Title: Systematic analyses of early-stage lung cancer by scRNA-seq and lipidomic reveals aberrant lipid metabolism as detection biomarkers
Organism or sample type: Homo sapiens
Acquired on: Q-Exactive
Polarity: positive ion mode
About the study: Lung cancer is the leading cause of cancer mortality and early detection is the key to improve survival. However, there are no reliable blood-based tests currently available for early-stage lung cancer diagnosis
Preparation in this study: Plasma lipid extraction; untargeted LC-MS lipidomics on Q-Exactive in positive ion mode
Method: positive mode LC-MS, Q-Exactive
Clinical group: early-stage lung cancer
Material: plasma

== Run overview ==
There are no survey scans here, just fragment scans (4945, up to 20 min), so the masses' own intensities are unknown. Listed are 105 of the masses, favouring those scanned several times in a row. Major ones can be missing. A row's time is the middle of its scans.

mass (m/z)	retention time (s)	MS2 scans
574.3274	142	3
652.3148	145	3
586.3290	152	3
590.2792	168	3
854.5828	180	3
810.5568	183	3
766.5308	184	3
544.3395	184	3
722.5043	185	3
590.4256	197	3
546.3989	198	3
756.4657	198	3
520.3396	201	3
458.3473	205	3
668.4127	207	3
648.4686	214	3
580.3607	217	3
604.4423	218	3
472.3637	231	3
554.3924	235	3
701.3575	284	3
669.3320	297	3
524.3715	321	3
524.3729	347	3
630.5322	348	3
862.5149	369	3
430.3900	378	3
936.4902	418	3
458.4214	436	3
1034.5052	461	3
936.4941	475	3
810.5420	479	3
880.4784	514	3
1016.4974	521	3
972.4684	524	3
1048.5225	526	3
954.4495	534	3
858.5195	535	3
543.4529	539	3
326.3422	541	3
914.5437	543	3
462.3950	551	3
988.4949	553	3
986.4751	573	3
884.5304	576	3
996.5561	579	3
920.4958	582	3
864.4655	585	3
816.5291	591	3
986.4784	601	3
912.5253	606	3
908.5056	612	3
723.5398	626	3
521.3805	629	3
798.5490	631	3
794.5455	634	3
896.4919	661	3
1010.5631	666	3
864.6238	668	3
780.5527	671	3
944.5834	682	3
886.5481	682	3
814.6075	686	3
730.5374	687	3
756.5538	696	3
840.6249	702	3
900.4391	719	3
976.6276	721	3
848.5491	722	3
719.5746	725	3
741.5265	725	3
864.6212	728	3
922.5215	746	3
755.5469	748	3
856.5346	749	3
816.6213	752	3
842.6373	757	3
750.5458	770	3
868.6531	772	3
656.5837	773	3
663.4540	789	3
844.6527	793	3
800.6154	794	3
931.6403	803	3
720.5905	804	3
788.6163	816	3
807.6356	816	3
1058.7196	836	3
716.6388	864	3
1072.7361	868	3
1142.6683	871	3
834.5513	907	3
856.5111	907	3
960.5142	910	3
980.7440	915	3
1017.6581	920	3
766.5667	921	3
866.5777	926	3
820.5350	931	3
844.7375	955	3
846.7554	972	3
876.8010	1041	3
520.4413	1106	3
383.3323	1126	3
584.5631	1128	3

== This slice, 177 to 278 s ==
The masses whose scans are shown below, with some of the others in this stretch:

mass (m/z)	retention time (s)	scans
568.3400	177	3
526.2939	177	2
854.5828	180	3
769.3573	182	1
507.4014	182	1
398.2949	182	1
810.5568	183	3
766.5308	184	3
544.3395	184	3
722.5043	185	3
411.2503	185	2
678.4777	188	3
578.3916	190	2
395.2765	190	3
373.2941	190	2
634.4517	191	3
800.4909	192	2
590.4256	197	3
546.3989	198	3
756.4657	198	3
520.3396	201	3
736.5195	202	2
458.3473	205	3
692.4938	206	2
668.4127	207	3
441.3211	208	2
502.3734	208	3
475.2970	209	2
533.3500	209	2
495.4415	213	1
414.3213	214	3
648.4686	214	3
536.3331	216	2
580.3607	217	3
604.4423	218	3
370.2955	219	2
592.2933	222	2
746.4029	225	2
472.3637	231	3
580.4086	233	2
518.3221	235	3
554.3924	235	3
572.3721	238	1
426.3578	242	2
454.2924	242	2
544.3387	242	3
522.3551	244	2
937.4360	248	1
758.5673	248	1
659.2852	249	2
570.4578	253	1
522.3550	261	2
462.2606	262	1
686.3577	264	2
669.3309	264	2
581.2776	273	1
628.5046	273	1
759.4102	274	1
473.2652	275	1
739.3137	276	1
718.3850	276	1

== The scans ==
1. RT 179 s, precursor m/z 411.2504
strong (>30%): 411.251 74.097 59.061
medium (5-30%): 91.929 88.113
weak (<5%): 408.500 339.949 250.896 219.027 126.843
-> Ion formula C21H40KO5+; adduct and structure open. This ion alone may not settle the call. Some main peaks are unassigned, so the spectrum may be mixed.

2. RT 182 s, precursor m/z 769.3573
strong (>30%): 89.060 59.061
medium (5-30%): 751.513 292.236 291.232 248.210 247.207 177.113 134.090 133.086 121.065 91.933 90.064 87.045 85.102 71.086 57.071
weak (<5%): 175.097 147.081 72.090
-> Ion formula probably C39H50N6NaO9+. This spectrum alone may not be enough to confirm it. Confidence 0.59.
Peak assignments: 57.071: C4H9+ | 59.061: C2H7N2+ | 71.086: C5H11+ | 85.102: C6H13+ | 87.045: C4H7O2+ | 121.065: C8H9O+ | 147.081: C10H11O+ | 247.207: C17H27O+

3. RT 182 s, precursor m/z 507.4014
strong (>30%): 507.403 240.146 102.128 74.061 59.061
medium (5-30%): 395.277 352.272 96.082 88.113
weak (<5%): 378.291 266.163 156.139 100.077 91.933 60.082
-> Low-mass fragments fit 102.128 C6H16N+, 96.082 C6H10N+, 88.113 C5H14N+, 74.061 C3H8NO+, 59.061 C2H7N2+. Ranked ion formulas (unconfirmed): C26H55N2O7+, score 0.09. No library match.

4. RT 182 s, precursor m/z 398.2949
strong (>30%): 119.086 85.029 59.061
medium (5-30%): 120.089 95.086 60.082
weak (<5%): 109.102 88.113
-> Ion formula probably C22H40NO5+. Confidence 0.65.
Peak assignments: 60.082: C3H10N+ | 85.029: C4H5O2+ | 88.113: C5H14N+ | 95.086: C7H11+ | 109.102: C8H13+ | 119.086: C9H11+

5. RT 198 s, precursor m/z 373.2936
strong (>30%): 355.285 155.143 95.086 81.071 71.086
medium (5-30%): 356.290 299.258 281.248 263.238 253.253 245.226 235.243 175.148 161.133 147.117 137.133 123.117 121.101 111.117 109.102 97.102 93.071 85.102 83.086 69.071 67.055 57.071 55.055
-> Lipid MG 18:1;O (C21H40O5, [M+H]+); chains and positions are not fixed. Confidence 0.91.
Peak assignments: 55.055: C4H7+ | 57.071: C4H9+ | 67.055: C5H7+ | 69.071: C5H9+ | 71.086: C5H11+ | 81.071: C6H9+ | 83.086: C6H11+ | 85.102: C6H13+ | 93.071: C7H9+ | 95.086: C7H11+ | 97.102: C7H13+ | 109.102: C8H13+ | 111.117: C8H15+ | 121.101: C9H13+ | 123.117: C9H15+ | 137.133: C10H17+ | 147.117: C11H15+ | 155.143: C10H19O+ | 161.133: C12H17+ | 175.148: C13H19+ | 235.243: C17H31+ | 245.226: C18H29+ | 253.253: C17H33O+ | 263.238: C18H31O+ | 281.248: C18H33O2+ | 299.258: C18H35O3+ | 355.285: C21H39O4+

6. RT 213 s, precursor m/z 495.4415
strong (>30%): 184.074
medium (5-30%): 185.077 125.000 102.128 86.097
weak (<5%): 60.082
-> Low-mass fragments fit 102.128 C6H16N+, 86.097 C5H12N+. No confident formula. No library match.

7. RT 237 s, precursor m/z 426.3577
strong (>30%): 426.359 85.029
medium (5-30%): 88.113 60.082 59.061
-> Ion formula C25H48NO4+; adduct and structure open. Confidence 1.00. Class: Fatty Acyls.
Peak assignments: 60.082: C3H10N+ | 85.029: C4H5O2+ | 88.113: C5H14N+ | 426.359: C25H48NO4+ precursor

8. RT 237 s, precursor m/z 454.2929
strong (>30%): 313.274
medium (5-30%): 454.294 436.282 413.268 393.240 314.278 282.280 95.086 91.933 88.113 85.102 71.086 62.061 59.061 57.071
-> LPE 16:0, C21H44NO7P, [M+H]+; lysophosphatidylethanolamine by its class-specific fragments.
Peak assignments: 57.071: C4H9+ | 62.061: C2H8NO+ | 71.086: C5H11+ | 85.102: C6H13+ | 88.113: C5H14N+ | 95.086: C7H11+ | 282.280: C18H36NO+ | 313.274: C19H37O3+ | 393.240: C19H38O6P+ | 413.268: C19H42O7P+ | 436.282: C21H43NO6P+ | 454.294: C21H45NO7P+ precursor

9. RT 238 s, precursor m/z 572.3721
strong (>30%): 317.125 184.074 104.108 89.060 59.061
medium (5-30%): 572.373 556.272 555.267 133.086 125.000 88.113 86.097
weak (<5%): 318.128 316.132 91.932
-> lysophosphatidylcholine; LPC 22:4; C30H54NO7P; [M+H]+. Double-bond position and branching are not determined.
Peak assignments: 86.097: C5H12N+ | 88.113: C5H14N+ | 104.108: C5H14NO+ | 125.000: C2H6O4P+ | 184.074: C5H15NO4P+ | 316.132: C14H23NO5P+ | 572.373: C30H55NO7P+ precursor

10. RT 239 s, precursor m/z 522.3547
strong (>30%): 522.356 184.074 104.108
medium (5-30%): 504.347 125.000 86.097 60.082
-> Lipid: LPC 18:1 (C26H52NO7P, [M+H]+).
Peak assignments: 60.082: C3H10N+ | 86.097: C5H12N+ | 104.108: C5H14NO+ | 125.000: C2H6O4P+ | 184.074: C5H15NO4P+ | 504.347: C26H51NO6P+ | 522.356: C26H53NO7P+ precursor

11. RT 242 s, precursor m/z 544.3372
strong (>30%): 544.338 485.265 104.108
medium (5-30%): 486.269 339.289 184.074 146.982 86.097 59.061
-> Appears at about the same time as scan 10, and the two masses fit one molecule, C26H52NO7P, as [M+H]+ there and [M+Na]+ here. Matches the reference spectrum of LPC 18:1: C26H52NO7P, ion [M+Na]+.
Peak assignments: 86.097: C5H12N+ | 104.108: C5H14NO+ | 146.982: C2H5NaO4P+ | 485.265: C23H43NaO7P+ | 544.338: C26H52NNaO7P+ precursor

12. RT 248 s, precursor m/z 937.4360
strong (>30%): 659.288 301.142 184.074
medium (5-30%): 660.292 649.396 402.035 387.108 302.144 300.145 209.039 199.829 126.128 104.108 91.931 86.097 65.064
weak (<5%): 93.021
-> Low-mass fragments fit 126.128 C8H16N+, 104.108 C5H14NO+, 86.097 C5H12N+. No confident formula. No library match.

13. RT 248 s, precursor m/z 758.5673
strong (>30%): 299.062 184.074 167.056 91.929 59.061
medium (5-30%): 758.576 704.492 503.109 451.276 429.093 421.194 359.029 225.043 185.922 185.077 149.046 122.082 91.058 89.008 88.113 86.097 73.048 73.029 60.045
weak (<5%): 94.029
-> phosphatidylcholine; PC 34:2; C42H80NO8P; [M+H]+. Only the total of carbons and double bonds is known.
Peak assignments: 60.045: C2H6NO+ | 73.029: C3H5O2+ | 86.097: C5H12N+ | 88.113: C5H14N+ | 94.029: C5H4NO+ | 122.082: C4H12NO3+ | 149.046: C5H9O5+ | 184.074: C5H15NO4P+ | 758.576: C42H81NO8P+ precursor

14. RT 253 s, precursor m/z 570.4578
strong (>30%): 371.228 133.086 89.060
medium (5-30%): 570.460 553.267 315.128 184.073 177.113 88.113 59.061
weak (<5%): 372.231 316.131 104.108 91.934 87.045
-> Likely formula C29H60O9 ([M+NH4]+, ion C29H64NO9+). Confidence 0.91.
Ranked candidates for C29H60O9 [M+NH4]+: 0.26 CCCCCCCCCCCC(C)OCCOCCOCCOCCOCCOCCOCCOCCO | 0.14 CCCCCCCCCCCCCOCCOCCOCCOCCOCCOCCOCCOCCO | 0.04 CCCCCCCCCCC(CC)OCCOCCOCCOCCOCCOCCOCCOCCO (in silico) | 0.03 CCCCCCC(CCCCCC)OCCOCCOCCOCCOCCOCCOCCOCCO (in silico) | 0.53 something else
Peak assignments: 87.045: C4H7O2+ | 89.060: C4H9O2+ | 133.086: C6H13O3+ | 177.113: C8H17O4+ | 371.228: C16H35O9+ | 570.460: C29H64NO9+ precursor

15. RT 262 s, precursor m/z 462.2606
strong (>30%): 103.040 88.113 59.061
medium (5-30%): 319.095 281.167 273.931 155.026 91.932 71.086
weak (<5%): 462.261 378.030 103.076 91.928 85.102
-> Ion formula probably C23H41ClNO6+. Confidence 0.61.
Peak assignments: 71.086: C5H11+ | 85.102: C6H13+ | 103.040: C4H7O3+ | 103.076: C5H11O2+ | 155.026: C8H8ClO+ | 281.167: C17H26ClO+ | 319.095: C14H20ClO6+ | 462.261: C23H41ClNO6+ precursor

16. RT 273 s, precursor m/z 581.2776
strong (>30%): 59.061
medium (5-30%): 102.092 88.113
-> Low-mass fragments fit 88.113 C5H14N+, 59.061 C2H7N2+. No confident formula. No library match.

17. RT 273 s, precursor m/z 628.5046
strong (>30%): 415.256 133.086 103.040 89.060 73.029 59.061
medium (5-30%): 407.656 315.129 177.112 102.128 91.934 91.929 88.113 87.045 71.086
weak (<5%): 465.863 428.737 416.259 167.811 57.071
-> Low-mass fragments fit 103.040 C4H7O3+, 102.128 C6H16N+, 89.060 C4H9O2+, 88.113 C5H14N+, 87.045 C4H7O2+, 73.029 C3H5O2+, 71.086 C5H11+, 59.061 C2H7N2+. No confident formula. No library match.

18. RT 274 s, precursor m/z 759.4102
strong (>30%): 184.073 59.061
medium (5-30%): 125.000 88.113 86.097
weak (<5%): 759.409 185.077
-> Ion formula probably C37H65N2O10P2+. This ion alone may not settle the call. Confidence 0.59.
Peak assignments: 59.061: C2H7N2+ | 86.097: C5H12N+ | 88.113: C5H14N+ | 184.073: C5H15NO4P+ | 759.409: C37H65N2O10P2+ precursor

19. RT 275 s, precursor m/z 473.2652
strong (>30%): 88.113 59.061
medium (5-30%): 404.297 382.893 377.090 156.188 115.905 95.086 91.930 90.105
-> Low-mass fragments fit 95.086 C7H11+, 88.113 C5H14N+, 59.061 C2H7N2+. No confident formula. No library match.

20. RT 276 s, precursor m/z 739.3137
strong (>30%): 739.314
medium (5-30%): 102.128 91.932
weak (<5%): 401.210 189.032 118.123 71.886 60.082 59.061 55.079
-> Ion formula probably C35H58KO10P2+. This ion alone may not settle the call.

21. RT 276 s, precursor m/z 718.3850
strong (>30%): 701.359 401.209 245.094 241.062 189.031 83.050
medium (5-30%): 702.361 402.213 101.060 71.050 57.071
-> Likely formula C35H58O10P2 ([M+NH4]+, ion C35H62NO10P2+). Confidence 0.75.
Ranked candidates for C35H58O10P2 [M+NH4]+: 0.13 COP(=O)(OCC(CO)(CO)COP(=O)(OC)Oc1ccc(C(C)(C)C)cc1C(C)(C)C)Oc1ccc(C(C)(C)C)cc1C(C)(C)C (in silico) | 0.87 something else
Peak assignments: 57.071: C4H9+ | 71.050: C4H7O+ | 83.050: C5H7O+ | 101.060: C5H9O2+ | 189.031: C7H10O4P+ | 241.062: C11H14O4P+ | 245.094: C11H18O4P+ | 401.209: C20H34O6P+ | 701.359: C35H59O10P2+

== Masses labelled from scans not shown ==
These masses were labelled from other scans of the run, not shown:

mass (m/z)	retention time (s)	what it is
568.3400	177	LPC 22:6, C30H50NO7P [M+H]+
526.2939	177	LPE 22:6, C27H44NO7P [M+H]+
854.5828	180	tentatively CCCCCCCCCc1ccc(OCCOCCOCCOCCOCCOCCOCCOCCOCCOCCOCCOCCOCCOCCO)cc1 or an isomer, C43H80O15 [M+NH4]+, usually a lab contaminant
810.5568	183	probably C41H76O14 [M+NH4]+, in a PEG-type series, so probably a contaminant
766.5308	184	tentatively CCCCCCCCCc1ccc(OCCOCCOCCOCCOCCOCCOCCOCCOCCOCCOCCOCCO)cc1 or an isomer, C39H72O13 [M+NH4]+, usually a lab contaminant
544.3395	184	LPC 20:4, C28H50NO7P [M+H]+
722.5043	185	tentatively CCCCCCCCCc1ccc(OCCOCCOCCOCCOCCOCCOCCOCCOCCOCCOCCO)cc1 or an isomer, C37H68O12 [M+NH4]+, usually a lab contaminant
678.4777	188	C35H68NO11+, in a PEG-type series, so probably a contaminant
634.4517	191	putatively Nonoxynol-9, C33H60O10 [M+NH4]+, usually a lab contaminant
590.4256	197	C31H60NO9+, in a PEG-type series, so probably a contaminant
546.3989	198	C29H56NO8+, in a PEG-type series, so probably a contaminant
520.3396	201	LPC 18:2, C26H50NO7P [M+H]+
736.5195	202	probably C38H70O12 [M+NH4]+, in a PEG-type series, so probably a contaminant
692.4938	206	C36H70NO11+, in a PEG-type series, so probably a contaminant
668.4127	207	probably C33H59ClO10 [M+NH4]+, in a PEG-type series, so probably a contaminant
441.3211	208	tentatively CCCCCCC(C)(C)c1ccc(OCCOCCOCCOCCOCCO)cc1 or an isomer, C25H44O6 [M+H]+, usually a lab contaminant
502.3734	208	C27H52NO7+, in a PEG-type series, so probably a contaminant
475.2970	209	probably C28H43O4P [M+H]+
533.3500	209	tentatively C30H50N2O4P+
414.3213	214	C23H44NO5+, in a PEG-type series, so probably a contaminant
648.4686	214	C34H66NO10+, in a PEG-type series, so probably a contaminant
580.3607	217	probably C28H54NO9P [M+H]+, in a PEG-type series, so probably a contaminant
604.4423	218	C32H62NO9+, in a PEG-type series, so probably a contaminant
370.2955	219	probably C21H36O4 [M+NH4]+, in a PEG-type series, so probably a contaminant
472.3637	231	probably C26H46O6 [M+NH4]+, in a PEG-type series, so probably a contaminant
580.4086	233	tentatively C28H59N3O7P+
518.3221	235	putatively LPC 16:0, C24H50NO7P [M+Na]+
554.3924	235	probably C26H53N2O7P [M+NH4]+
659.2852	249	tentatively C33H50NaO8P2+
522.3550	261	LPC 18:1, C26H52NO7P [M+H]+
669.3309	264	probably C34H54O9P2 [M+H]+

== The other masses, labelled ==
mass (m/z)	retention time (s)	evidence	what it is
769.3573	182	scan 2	tentatively C39H50N6NaO9+
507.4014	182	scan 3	unknown
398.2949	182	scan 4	tentatively C22H40NO5+
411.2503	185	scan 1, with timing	probably [M+K]+ of the molecule that gives 373.2941 (MG 18:1;O)
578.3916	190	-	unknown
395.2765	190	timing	probably [M+Na]+ of the molecule that gives 373.2941 (MG 18:1;O)
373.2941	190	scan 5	MG 18:1;O, C21H40O5 [M+H]+
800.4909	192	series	likely an ethoxylated polymer, one of a series 44.026 Da apart in neutral mass
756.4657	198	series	likely an ethoxylated polymer, one of a series 44.026 Da apart in neutral mass
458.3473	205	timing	probably [M+NH4]+ of the molecule that gives 441.3211 (tentatively CCCCCCC(C)(C)c1ccc(OCCOCCOCCOCCOCCO)cc1 or an isomer), usually a lab contaminant
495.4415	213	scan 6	unknown
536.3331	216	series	likely an ethoxylated polymer, one of a series 44.026 Da apart in neutral mass
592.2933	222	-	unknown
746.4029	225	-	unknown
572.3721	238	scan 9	LPC 22:4, C30H54NO7P [M+H]+
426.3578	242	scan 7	C25H48NO4+
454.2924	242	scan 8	LPE 16:0, C21H44NO7P [M+H]+
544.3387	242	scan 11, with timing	probably [M+Na]+ of the molecule that gives 522.3551 (LPC 18:1)
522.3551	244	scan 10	LPC 18:1, C26H52NO7P [M+H]+
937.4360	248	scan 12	unknown
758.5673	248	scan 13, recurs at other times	PC 34:2, C42H80NO8P [M+H]+ (perhaps background, or a peak's tail)
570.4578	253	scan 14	probably C29H60O9 [M+NH4]+
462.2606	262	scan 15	tentatively C23H41ClNO6+
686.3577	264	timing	probably [M+NH4]+ of the molecule that gives 669.3309 (C34H54O9P2)
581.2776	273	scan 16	unknown
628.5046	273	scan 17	unknown
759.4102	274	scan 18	tentatively C37H65N2O10P2+
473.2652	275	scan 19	unknown
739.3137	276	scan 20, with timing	probably [M+K]+ of the molecule that gives 718.3850 (C35H58O10P2)
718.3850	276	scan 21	probably C35H58O10P2 [M+NH4]+

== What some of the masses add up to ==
- At 190 s, 3 masses probably come from one molecule, MG 18:1;O (C21H40O5): 373.2941 [M+H]+, 395.2765 [M+Na]+ and 411.2503 [M+K]+.
- At 208 s, 2 masses probably come from one molecule, tentatively CCCCCCC(C)(C)c1ccc(OCCOCCOCCOCCOCCO)cc1 or an isomer (C25H44O6), usually a lab contaminant: 441.3211 [M+H]+ and 458.3473 [M+NH4]+.
- At 244 s, 2 masses probably come from one molecule, LPC 18:1 (C26H52NO7P): 522.3551 [M+H]+ and 544.3387 [M+Na]+.
- At 264 s, 2 masses probably come from one molecule, C34H54O9P2: 669.3309 [M+H]+ and 686.3577 [M+NH4]+.
- At 276 s, 2 masses probably come from one molecule, C35H58O10P2: 718.3850 [M+NH4]+ and 739.3137 [M+K]+.